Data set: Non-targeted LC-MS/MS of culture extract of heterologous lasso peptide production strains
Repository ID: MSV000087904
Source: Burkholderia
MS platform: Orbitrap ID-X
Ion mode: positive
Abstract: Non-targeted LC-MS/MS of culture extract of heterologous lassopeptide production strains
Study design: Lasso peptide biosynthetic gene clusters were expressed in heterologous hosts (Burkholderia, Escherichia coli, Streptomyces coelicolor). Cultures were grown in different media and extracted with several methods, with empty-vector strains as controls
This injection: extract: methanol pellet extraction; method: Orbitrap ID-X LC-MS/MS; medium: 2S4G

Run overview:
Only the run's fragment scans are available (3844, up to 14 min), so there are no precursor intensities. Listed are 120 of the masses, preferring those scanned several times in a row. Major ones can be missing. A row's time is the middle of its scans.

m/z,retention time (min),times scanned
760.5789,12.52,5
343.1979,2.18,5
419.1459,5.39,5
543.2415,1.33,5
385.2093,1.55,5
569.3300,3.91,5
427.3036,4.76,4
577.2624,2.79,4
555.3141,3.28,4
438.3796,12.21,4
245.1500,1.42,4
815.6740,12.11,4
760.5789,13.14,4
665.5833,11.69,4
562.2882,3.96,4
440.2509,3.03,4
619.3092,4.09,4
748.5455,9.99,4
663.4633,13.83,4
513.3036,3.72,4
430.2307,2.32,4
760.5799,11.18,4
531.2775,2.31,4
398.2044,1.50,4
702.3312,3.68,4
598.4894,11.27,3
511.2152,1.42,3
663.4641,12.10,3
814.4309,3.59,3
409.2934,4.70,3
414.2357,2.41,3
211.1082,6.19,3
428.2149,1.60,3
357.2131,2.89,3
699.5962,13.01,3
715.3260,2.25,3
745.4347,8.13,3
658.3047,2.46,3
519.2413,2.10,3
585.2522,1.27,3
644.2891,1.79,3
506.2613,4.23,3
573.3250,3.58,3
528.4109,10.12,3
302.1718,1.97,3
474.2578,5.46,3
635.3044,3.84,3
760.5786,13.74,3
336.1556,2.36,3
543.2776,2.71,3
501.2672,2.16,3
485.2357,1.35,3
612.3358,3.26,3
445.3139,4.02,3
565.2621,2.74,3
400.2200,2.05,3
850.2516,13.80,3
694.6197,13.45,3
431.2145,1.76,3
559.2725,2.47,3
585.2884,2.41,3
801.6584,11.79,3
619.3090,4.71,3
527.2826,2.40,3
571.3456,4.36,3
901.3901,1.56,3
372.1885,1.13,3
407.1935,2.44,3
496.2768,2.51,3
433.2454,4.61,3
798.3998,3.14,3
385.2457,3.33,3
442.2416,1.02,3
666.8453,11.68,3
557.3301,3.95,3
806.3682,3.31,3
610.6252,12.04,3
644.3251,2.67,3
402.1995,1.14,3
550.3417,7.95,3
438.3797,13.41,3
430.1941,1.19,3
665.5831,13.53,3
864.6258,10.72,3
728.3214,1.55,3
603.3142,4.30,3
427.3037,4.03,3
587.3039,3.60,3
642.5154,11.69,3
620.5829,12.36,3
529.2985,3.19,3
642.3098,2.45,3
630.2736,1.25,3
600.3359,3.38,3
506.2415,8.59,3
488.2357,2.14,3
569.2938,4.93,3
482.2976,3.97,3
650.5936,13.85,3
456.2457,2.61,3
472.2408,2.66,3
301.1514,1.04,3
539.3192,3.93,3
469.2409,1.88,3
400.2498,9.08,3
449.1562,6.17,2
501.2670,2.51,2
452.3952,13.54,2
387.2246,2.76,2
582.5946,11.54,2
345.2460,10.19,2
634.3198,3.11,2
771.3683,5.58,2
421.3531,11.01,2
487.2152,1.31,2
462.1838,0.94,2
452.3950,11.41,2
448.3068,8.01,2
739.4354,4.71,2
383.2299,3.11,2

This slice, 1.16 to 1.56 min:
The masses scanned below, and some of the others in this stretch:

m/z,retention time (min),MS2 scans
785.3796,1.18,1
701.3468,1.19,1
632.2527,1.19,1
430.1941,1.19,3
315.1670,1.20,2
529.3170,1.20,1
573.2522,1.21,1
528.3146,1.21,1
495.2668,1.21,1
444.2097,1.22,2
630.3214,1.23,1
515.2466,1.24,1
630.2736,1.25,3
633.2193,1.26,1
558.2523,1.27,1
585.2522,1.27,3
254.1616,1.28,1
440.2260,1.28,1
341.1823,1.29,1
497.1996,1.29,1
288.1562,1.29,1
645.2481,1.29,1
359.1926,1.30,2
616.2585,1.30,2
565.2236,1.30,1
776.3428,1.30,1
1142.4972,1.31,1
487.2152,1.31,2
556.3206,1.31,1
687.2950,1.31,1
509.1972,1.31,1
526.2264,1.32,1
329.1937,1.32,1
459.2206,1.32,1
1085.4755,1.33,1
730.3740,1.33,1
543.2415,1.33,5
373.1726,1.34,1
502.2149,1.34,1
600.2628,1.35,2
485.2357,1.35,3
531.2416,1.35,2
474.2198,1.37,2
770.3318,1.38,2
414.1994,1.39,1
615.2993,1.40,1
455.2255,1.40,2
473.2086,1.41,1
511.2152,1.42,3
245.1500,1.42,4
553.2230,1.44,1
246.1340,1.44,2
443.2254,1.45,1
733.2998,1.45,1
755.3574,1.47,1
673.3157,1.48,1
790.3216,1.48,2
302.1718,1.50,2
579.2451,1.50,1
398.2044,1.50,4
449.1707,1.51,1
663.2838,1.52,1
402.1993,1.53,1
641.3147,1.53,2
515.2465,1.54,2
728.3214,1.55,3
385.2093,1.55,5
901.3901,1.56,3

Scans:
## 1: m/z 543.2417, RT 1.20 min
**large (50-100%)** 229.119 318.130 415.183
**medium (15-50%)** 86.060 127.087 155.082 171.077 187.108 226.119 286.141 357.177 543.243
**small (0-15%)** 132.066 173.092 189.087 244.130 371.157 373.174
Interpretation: Likely formula C22H34N6O10 ([M+H]+, ion C22H35N6O10+). A better scan would help confirm this. Confidence 0.84.
Peak formulas, by exact mass: m/z 543.243 precursor; m/z 415.183 C17H27N4O8+; m/z 371.157 C15H23N4O7+; m/z 357.177 C15H25N4O6+; m/z 318.130 C12H20N3O7+; m/z 286.141 C12H20N3O5+; m/z 244.130 C10H18N3O4+; m/z 226.119 C10H16N3O3+; m/z 189.087 C7H13N2O4+; m/z 187.108 C8H15N2O3+; m/z 173.092 C7H13N2O3+; m/z 171.077 C7H11N2O3+; m/z 155.082 C7H11N2O2+; m/z 132.066 C5H10NO3+; m/z 127.087 C6H11N2O+; m/z 86.060 C4H8NO+

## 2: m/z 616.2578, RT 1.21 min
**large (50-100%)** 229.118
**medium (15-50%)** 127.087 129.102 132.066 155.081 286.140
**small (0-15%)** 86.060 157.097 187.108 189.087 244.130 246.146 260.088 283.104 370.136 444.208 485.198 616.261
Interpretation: Small ions: 157.097 C7H13N2O2+, 155.081 C7H11N2O2+, 132.066 C5H10NO3+, 129.102 C6H13N2O+, 127.087 C6H11N2O+, 86.060 C4H8NO+. Candidate ion formulas, none certain: C23H42N3O16+, score 0.09. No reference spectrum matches.

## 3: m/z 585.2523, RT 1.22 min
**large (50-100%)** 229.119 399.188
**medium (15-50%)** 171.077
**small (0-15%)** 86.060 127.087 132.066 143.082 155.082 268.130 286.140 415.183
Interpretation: Likely formula C24H36N6O11 ([M+H]+, ion C24H37N6O11+). Confidence 1.00.
Peak formulas, by exact mass: m/z 415.183 C17H27N4O8+; m/z 399.188 C17H27N4O7+; m/z 286.140 C12H20N3O5+; m/z 268.130 C12H18N3O4+; m/z 229.119 C10H17N2O4+; m/z 171.077 C7H11N2O3+; m/z 155.082 C7H11N2O2+; m/z 143.082 C6H11N2O2+; m/z 132.066 C5H10NO3+; m/z 127.087 C6H11N2O+; m/z 86.060 C4H8NO+
Candidates for C24H36N6O11 [M+H]+, with the chance of each: NCC(=O)NC(CCC(=O)O)C(=O)N1CC(O)CC1C(=O)NCC(=O)N1CCCC1C(=O)N1CC(O)CC1C(=O)O (in silico): 0.13; none of these: 0.87

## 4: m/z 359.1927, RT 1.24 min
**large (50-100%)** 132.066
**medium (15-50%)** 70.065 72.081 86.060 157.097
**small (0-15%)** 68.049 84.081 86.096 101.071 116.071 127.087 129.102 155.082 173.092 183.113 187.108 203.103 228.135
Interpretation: The ion is C15H27N4O6+. Possibly formed in the source. Confidence 1.00.
Peak formulas, by exact mass: m/z 228.135 C10H18N3O3+; m/z 203.103 C8H15N2O4+; m/z 187.108 C8H15N2O3+; m/z 183.113 C9H15N2O2+; m/z 173.092 C7H13N2O3+; m/z 157.097 C7H13N2O2+; m/z 155.082 C7H11N2O2+; m/z 132.066 C5H10NO3+; m/z 129.102 C6H13N2O+; m/z 127.087 C6H11N2O+; m/z 116.071 C5H10NO2+; m/z 101.071 C4H9N2O+; m/z 86.096 C5H12N+; m/z 86.060 C4H8NO+; m/z 84.081 C5H10N+; m/z 72.081 C4H10N+; m/z 70.065 C4H8N+

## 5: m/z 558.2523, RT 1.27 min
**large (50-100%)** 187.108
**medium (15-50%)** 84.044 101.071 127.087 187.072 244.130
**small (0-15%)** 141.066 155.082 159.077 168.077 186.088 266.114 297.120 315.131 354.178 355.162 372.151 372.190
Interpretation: Small ions: 168.077 C7H10N3O2+, 159.077 C6H11N2O3+, 155.082 C7H11N2O2+, 141.066 C6H9N2O2+, 127.087 C6H11N2O+, 101.071 C4H9N2O+, 84.044 C4H6NO+. Possible markers: 84.044 (glutamate or glutamine fragment). Candidate ion formulas, none certain: C21H40N3O14+, score 0.18. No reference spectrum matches.

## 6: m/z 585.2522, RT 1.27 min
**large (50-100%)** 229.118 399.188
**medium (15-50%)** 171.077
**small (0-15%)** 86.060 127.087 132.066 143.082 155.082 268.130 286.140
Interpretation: Likely formula C24H36N6O11 ([M+H]+, ion C24H37N6O11+). Confidence 1.00.
Peak formulas, by exact mass: m/z 286.140 C12H20N3O5+; m/z 268.130 C12H18N3O4+; m/z 229.118 C10H17N2O4+; m/z 171.077 C7H11N2O3+; m/z 155.082 C7H11N2O2+; m/z 143.082 C6H11N2O2+; m/z 132.066 C5H10NO3+; m/z 127.087 C6H11N2O+; m/z 86.060 C4H8NO+
Candidates for C24H36N6O11 [M+H]+, with the chance of each: NCC(=O)NC(CCC(=O)O)C(=O)N1CC(O)CC1C(=O)NCC(=O)N1CCCC1C(=O)N1CC(O)CC1C(=O)O (in silico): 0.13; none of these: 0.87

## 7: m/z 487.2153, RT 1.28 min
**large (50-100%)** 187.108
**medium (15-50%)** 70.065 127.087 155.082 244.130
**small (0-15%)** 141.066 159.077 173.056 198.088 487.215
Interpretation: Small ions: 155.082 C7H11N2O2+, 127.087 C6H11N2O+, 70.065 C4H8N+. Possible markers: 70.065 (proline immonium). Candidate ion formulas, none certain: C19H31N6O9+, score 0.10. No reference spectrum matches.

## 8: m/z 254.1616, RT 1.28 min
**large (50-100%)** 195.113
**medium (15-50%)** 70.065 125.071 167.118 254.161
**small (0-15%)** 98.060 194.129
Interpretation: Tentatively Verpacamide A, NC(N)=NCCCC1NC(=O)C2CCCN2C1=O or a related isomer (C11H19N5O2, [M+H]+). Confidence 0.60. Likely class: Carboxylic acids and derivatives.
Peak formulas, by exact mass: m/z 254.161 precursor; m/z 195.113 C10H15N2O2+ (CH5N3 lost); m/z 194.129 C10H16N3O+ (CH4N2O lost); m/z 167.118 C9H15N2O+ (C2H5N3O lost); m/z 125.071 C6H9N2O+; m/z 98.060 C5H8NO+; m/z 70.065 C4H8N+

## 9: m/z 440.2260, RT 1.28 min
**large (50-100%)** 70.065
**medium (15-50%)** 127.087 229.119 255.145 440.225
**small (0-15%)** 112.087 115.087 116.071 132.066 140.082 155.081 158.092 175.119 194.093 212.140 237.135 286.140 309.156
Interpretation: Likely formula C18H29N7O6 ([M+H]+, ion C18H30N7O6+). Confidence 0.89. Likely class: Polypeptides.
Peak formulas, by exact mass: m/z 440.225 precursor; m/z 255.145 C11H19N4O3+; m/z 229.119 C10H17N2O4+; m/z 212.140 C10H18N3O2+; m/z 194.093 C9H12N3O2+; m/z 175.119 C6H15N4O2+; m/z 158.092 C6H12N3O2+; m/z 155.081 C7H11N2O2+; m/z 140.082 C6H10N3O+; m/z 132.066 C5H10NO3+; m/z 127.087 C6H11N2O+; m/z 116.071 C5H10NO2+; m/z 115.087 C5H11N2O+; m/z 70.065 C4H8N+
Candidates for C18H29N7O6 [M+H]+, with the chance of each: N=C(N)NCCCC(NC(=O)C1CCCN1C(=O)CNC(=O)C1CCC(=O)N1)C(=O)O (in silico): 0.16; none of these: 0.84

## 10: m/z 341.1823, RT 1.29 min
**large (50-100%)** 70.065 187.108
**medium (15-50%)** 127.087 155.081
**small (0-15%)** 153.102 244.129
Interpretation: [M+H]+ of C15H24N4O5; probably CC(NC(=O)C1CCCN1C(=O)CNC(=O)C1CCCN1)C(=O)O or a near isomer. Confidence 0.76. Likely class: Polypeptides.
Peak formulas, by exact mass: m/z 244.129 C10H18N3O4+ (C5H7NO lost); m/z 187.108 C8H15N2O3+; m/z 155.081 C7H11N2O2+; m/z 153.102 C8H13N2O+; m/z 127.087 C6H11N2O+; m/z 70.065 C4H8N+

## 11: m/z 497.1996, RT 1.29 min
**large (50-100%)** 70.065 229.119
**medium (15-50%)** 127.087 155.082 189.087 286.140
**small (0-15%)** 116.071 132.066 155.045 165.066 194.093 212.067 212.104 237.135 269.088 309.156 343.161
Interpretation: Small ions: 155.082 C7H11N2O2+, 155.045 C6H7N2O3+, 132.066 C5H10NO3+, 127.087 C6H11N2O+, 70.065 C4H8N+. Possible markers: 70.065 (proline immonium). Candidate ion formulas, none certain: C20H29N6O9+, score 0.15. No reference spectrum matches.

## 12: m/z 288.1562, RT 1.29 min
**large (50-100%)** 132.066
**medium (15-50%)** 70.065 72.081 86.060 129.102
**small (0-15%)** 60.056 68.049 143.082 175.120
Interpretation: Likely formula C12H21N3O5 ([M+H]+, ion C12H22N3O5+). Confidence 1.00.
Peak formulas, by exact mass: m/z 143.082 C6H11N2O2+; m/z 132.066 C5H10NO3+; m/z 129.102 C6H13N2O+; m/z 86.060 C4H8NO+; m/z 72.081 C4H10N+; m/z 70.065 C4H8N+; m/z 68.049 C4H6N+
Candidates for C12H21N3O5 [M+H]+, with the chance of each: CC(C)C(NC(=O)CN)C(=O)N1CC(O)CC1C(=O)O: 0.14; none of these: 0.86

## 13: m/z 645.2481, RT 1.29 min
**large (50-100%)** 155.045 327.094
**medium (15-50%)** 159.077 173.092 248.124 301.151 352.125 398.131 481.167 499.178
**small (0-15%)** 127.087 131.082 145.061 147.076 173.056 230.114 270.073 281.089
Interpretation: Small ions: 173.092 C7H13N2O3+, 173.056 C6H9N2O4+, 159.077 C6H11N2O3+, 155.045 C6H7N2O3+, 147.076 C5H11N2O3+, 145.061 C5H9N2O3+, 131.082 C5H11N2O2+, 127.087 C6H11N2O+. No formula scored well. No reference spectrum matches.

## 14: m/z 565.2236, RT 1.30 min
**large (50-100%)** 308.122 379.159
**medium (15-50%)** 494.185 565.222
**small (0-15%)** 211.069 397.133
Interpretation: Comes out with scan 1, and together they fit one molecule, C22H34N6O10, as [M+H]+ there and [M+Na]+ here. So this ion is probably C22H34N6NaO10+.
Peak formulas, by exact mass: m/z 565.222 precursor; m/z 494.185 C19H29N5NaO9+ (C3H5NO lost); m/z 308.122 C12H19N3NaO5+; m/z 211.069 C7H12N2NaO4+

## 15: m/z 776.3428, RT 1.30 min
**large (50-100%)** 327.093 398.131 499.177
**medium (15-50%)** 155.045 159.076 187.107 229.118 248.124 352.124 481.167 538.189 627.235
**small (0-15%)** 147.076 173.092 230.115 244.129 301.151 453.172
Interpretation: Small ions: 173.092 C7H13N2O3+, 159.076 C6H11N2O3+, 155.045 C6H7N2O3+, 147.076 C5H11N2O3+. No formula scored well. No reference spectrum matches.

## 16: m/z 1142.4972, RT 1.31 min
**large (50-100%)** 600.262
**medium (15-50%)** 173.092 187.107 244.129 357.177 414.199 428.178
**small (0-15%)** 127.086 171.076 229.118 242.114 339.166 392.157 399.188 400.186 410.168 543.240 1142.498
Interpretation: Small ions: 173.092 C7H13N2O3+, 171.076 C7H11N2O3+. No formula scored well. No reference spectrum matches.

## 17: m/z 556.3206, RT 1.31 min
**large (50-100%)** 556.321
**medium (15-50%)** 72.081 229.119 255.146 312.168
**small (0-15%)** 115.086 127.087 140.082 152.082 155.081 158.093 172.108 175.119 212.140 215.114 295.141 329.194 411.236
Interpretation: Likely formula C23H41N9O7 ([M+H]+, ion C23H42N9O7+). Confidence 0.99. Likely class: Polypeptides.
Peak formulas, by exact mass: m/z 556.321 precursor; m/z 329.194 C13H25N6O4+; m/z 312.168 C13H22N5O4+; m/z 255.146 C11H19N4O3+; m/z 215.114 C8H15N4O3+; m/z 212.140 C10H18N3O2+; m/z 175.119 C6H15N4O2+; m/z 172.108 C7H14N3O2+; m/z 158.093 C6H12N3O2+; m/z 155.081 C7H11N2O2+; m/z 152.082 C7H10N3O+; m/z 140.082 C6H10N3O+; m/z 127.087 C6H11N2O+; m/z 115.086 C5H11N2O+; m/z 72.081 C4H10N+

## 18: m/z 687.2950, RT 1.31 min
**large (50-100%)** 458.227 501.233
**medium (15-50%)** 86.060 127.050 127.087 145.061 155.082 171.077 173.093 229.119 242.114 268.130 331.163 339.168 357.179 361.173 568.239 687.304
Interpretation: Small ions: 173.093 C7H13N2O3+, 171.077 C7H11N2O3+, 155.082 C7H11N2O2+, 145.061 C5H9N2O3+, 127.087 C6H11N2O+, 127.050 C5H7N2O2+, 86.060 C4H8NO+. Candidate ion formulas, none certain: C37H44N4O7P+, score 0.18. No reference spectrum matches.

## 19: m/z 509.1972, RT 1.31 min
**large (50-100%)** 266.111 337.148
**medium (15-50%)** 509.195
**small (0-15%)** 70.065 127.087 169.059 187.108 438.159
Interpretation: Small ions: 70.065 C4H8N+. Candidate ion formulas, none certain: C18H34N2NaO13+, score 0.10. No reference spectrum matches.

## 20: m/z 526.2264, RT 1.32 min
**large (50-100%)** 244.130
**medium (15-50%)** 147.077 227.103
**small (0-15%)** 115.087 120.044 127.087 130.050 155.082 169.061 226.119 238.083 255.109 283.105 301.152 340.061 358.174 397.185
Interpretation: Small ions: 155.082 C7H11N2O2+, 147.077 C5H11N2O3+, 130.050 C5H8NO3+, 127.087 C6H11N2O+, 115.087 C5H11N2O+. No formula scored well. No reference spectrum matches.

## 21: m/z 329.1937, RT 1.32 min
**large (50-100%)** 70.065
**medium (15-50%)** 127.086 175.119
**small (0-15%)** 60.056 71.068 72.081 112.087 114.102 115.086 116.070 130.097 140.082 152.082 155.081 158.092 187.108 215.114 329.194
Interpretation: Tentatively H-Gly-Pro-Arg-OH, NCC(=O)N1CCCC1C(=O)NC(CCCN=C(N)N)C(=O)O or a related isomer (C13H24N6O4, [M+H]+). Confidence 0.65. Likely class: Polypeptides.
Peak formulas, by exact mass: m/z 329.194 precursor; m/z 215.114 C8H15N4O3+; m/z 187.108 C8H15N2O3+; m/z 175.119 C6H15N4O2+; m/z 158.092 C6H12N3O2+; m/z 155.081 C7H11N2O2+; m/z 152.082 C7H10N3O+; m/z 127.086 C6H11N2O+; m/z 116.070 C5H10NO2+; m/z 114.102 C5H12N3+; m/z 112.087 C5H10N3+; m/z 72.081 C4H10N+; m/z 70.065 C4H8N+

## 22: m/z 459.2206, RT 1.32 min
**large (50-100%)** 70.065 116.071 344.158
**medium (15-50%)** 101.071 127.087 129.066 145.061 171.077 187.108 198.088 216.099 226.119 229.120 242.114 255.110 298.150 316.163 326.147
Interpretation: Ion formula probably C18H31N6O8+. Confidence 0.57.
Peak formulas, by exact mass: m/z 326.147 C13H20N5O5+; m/z 316.163 C12H22N5O5+; m/z 255.110 C10H15N4O4+; m/z 242.114 C10H16N3O4+; m/z 229.120 C11H13N6+; m/z 226.119 C10H16N3O3+; m/z 216.099 C8H14N3O4+; m/z 198.088 C8H12N3O3+; m/z 187.108 C8H15N2O3+; m/z 171.077 C7H11N2O3+; m/z 145.061 C5H9N2O3+; m/z 129.066 C5H9N2O2+; m/z 127.087 C6H11N2O+; m/z 116.071 C5H10NO2+; m/z 101.071 C4H9N2O+; m/z 70.065 C4H8N+

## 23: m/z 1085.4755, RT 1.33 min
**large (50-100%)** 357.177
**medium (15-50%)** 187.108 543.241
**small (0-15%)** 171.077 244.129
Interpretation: Appears at about the same time as scan 1, and the two masses fit one molecule, C22H34N6O10, as [M+H]+ there and [2M+H]+ here. So this ion is probably C44H69N12O20+.
Peak formulas, by exact mass: m/z 244.129 C10H18N3O4+; m/z 187.108 C8H15N2O3+; m/z 171.077 C7H11N2O3+

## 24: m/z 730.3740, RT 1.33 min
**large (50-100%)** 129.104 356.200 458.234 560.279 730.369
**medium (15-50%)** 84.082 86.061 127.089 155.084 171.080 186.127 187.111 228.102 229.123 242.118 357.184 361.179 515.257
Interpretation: Candidate ion formulas, none certain: C46H52NO7+, score 0.13; C32H57N3NaO14+, score 0.08. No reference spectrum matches.

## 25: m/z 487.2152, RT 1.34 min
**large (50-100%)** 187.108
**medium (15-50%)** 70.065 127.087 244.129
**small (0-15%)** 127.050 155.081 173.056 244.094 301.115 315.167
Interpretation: Small ions: 155.081 C7H11N2O2+, 127.087 C6H11N2O+, 70.065 C4H8N+. Possible markers: 70.065 (proline immonium). Candidate ion formulas, none certain: C19H31N6O9+, score 0.23. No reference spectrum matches.

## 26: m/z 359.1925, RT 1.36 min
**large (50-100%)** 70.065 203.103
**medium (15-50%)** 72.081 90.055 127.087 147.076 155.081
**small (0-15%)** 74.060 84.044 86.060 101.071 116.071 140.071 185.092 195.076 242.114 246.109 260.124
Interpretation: Likely formula C15H26N4O6 ([M+H]+, ion C15H27N4O6+). Confidence 0.96.
Peak formulas, by exact mass: m/z 260.124 C10H18N3O5+ (C5H9NO lost); m/z 246.109 C9H16N3O5+; m/z 242.114 C10H16N3O4+; m/z 203.103 C8H15N2O4+; m/z 195.076 C9H11N2O3+; m/z 185.092 C8H13N2O3+; m/z 155.081 C7H11N2O2+; m/z 147.076 C5H11N2O3+; m/z 140.071 C7H10NO2+; m/z 127.087 C6H11N2O+; m/z 101.071 C4H9N2O+; m/z 90.055 C3H8NO2+; m/z 86.060 C4H8NO+; m/z 72.081 C4H10N+; m/z 70.065 C4H8N+
Candidates for C15H26N4O6 [M+H]+, with the chance of each: CC(C)C(NC(=O)C(CO)NC(=O)C1CCCN1C(=O)CN)C(=O)O: 0.07; CC(C)C(N)C(=O)NCC(=O)N1CCCC1C(=O)NC(CO)C(=O)O (in silico): 0.06; none of these: 0.87

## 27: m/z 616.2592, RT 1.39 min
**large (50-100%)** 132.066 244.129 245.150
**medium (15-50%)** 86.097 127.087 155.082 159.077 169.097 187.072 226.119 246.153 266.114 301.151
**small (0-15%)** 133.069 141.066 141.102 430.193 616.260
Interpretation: Small ions: 169.097 C8H13N2O2+, 159.077 C6H11N2O3+, 155.082 C7H11N2O2+, 141.102 C7H13N2O+, 141.066 C6H9N2O2+, 132.066 C5H10NO3+, 127.087 C6H11N2O+, 86.097 C5H12N+. Possible markers: 86.097 (leucine or isoleucine immonium). No formula scored well. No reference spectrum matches.

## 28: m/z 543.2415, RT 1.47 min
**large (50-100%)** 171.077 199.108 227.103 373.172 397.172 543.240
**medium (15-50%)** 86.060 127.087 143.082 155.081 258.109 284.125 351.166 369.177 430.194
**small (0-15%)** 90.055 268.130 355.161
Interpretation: Likely formula C22H34N6O10 ([M+H]+, ion C22H35N6O10+). Confidence 0.75.
Peak formulas, by exact mass: m/z 543.240 precursor; m/z 430.194 C17H28N5O8+; m/z 397.172 C17H25N4O7+; m/z 373.172 C15H25N4O7+; m/z 369.177 C16H25N4O6+; m/z 284.125 C12H18N3O5+; m/z 268.130 C12H18N3O4+; m/z 258.109 C10H16N3O5+; m/z 227.103 C10H15N2O4+; m/z 199.108 C9H15N2O3+; m/z 171.077 C7H11N2O3+; m/z 155.081 C7H11N2O2+; m/z 143.082 C6H11N2O2+; m/z 127.087 C6H11N2O+; m/z 90.055 C3H8NO2+; m/z 86.060 C4H8NO+
Candidates for C22H34N6O10 [M+H]+, with the chance of each: CC(NC(=O)CNC(=O)C(CCC(=O)O)NC(=O)C1CCCN1C(=O)CNC(=O)C1CC(O)CN1)C(=O)O (in silico): 0.15; none of these: 0.85

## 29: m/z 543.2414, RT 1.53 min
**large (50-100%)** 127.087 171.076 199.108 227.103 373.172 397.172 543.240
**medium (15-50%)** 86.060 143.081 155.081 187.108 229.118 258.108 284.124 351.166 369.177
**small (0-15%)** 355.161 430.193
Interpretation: Likely formula C22H34N6O10 ([M+H]+, ion C22H35N6O10+). Confidence 0.76.
Peak formulas, by exact mass: m/z 543.240 precursor; m/z 430.193 C17H28N5O8+; m/z 397.172 C17H25N4O7+; m/z 373.172 C15H25N4O7+; m/z 284.124 C12H18N3O5+; m/z 258.108 C10H16N3O5+; m/z 229.118 C10H17N2O4+; m/z 227.103 C10H15N2O4+; m/z 199.108 C9H15N2O3+; m/z 187.108 C8H15N2O3+; m/z 171.076 C7H11N2O3+; m/z 155.081 C7H11N2O2+; m/z 143.081 C6H11N2O2+; m/z 127.087 C6H11N2O+; m/z 86.060 C4H8NO+
Candidates for C22H34N6O10 [M+H]+, with the chance of each: CC(NC(=O)CNC(=O)C(CCC(=O)O)NC(=O)C1CCCN1C(=O)CNC(=O)C1CC(O)CN1)C(=O)O (in silico): 0.15; none of these: 0.85

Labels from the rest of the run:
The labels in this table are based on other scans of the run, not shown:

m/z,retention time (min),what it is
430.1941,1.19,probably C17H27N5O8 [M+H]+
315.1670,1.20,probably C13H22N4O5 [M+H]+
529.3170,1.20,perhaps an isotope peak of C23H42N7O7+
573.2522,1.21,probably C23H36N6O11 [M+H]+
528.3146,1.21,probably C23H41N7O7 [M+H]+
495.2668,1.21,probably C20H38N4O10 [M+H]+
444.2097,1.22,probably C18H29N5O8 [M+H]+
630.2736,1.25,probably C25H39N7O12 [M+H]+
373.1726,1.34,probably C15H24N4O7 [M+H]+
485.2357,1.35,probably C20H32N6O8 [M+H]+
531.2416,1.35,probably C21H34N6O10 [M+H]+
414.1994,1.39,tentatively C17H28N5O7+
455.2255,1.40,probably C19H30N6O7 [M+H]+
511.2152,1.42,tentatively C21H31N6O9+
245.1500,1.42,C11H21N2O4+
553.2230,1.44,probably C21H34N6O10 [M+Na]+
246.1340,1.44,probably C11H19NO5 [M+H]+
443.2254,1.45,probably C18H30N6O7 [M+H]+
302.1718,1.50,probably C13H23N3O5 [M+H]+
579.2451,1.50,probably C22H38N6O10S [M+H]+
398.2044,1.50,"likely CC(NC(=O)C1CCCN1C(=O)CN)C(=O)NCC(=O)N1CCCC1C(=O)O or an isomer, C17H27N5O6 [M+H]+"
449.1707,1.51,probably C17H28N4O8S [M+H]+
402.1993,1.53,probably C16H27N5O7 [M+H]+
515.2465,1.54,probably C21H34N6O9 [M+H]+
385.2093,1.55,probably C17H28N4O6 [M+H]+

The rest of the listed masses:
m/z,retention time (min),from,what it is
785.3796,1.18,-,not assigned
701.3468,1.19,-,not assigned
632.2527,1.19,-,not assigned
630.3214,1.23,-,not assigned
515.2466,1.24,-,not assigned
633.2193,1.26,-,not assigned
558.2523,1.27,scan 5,not assigned
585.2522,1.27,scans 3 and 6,probably C24H36N6O11 [M+H]+
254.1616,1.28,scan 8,"tentatively Verpacamide A or an isomer, C11H19N5O2 [M+H]+"
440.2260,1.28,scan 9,probably C18H29N7O6 [M+H]+
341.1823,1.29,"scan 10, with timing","likely CC(NC(=O)C1CCCN1C(=O)CNC(=O)C1CCCN1)C(=O)O or an isomer, C15H24N4O5 [M+H]+, though it may just be [M+H-H2O]+ of the molecule that gives 359.1926 (C15H26N4O6)"
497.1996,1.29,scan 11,not assigned
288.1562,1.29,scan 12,probably C12H21N3O5 [M+H]+
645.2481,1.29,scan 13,not assigned
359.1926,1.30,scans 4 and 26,probably C15H26N4O6 [M+H]+
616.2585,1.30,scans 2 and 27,not assigned
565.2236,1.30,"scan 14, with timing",probably [M+Na]+ of the molecule that gives 543.2415 (C22H34N6O10)
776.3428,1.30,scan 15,not assigned
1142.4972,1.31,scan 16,not assigned
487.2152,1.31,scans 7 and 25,not assigned
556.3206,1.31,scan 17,probably C23H41N9O7 [M+H]+
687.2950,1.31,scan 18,not assigned
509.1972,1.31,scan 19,not assigned
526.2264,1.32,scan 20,not assigned
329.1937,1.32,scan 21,"tentatively H-Gly-Pro-Arg-OH or an isomer, C13H24N6O4 [M+H]+"
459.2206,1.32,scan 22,tentatively C18H31N6O8+
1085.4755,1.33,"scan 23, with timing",probably [2M+H]+ of the molecule that gives 543.2415 (C22H34N6O10)
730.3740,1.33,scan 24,not assigned
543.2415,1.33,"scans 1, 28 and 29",probably C22H34N6O10 [M+H]+
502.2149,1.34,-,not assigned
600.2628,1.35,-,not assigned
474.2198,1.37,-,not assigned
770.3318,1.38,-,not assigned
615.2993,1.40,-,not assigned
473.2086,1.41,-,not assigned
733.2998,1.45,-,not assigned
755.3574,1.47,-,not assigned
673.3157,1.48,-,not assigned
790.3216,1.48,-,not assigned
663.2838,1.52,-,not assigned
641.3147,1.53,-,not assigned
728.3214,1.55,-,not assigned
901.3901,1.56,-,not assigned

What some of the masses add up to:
- At 1.33 min, 3 masses probably come from one molecule, C22H34N6O10: 543.2415 [M+H]+, 565.2236 [M+Na]+ and 1085.4755 [2M+H]+.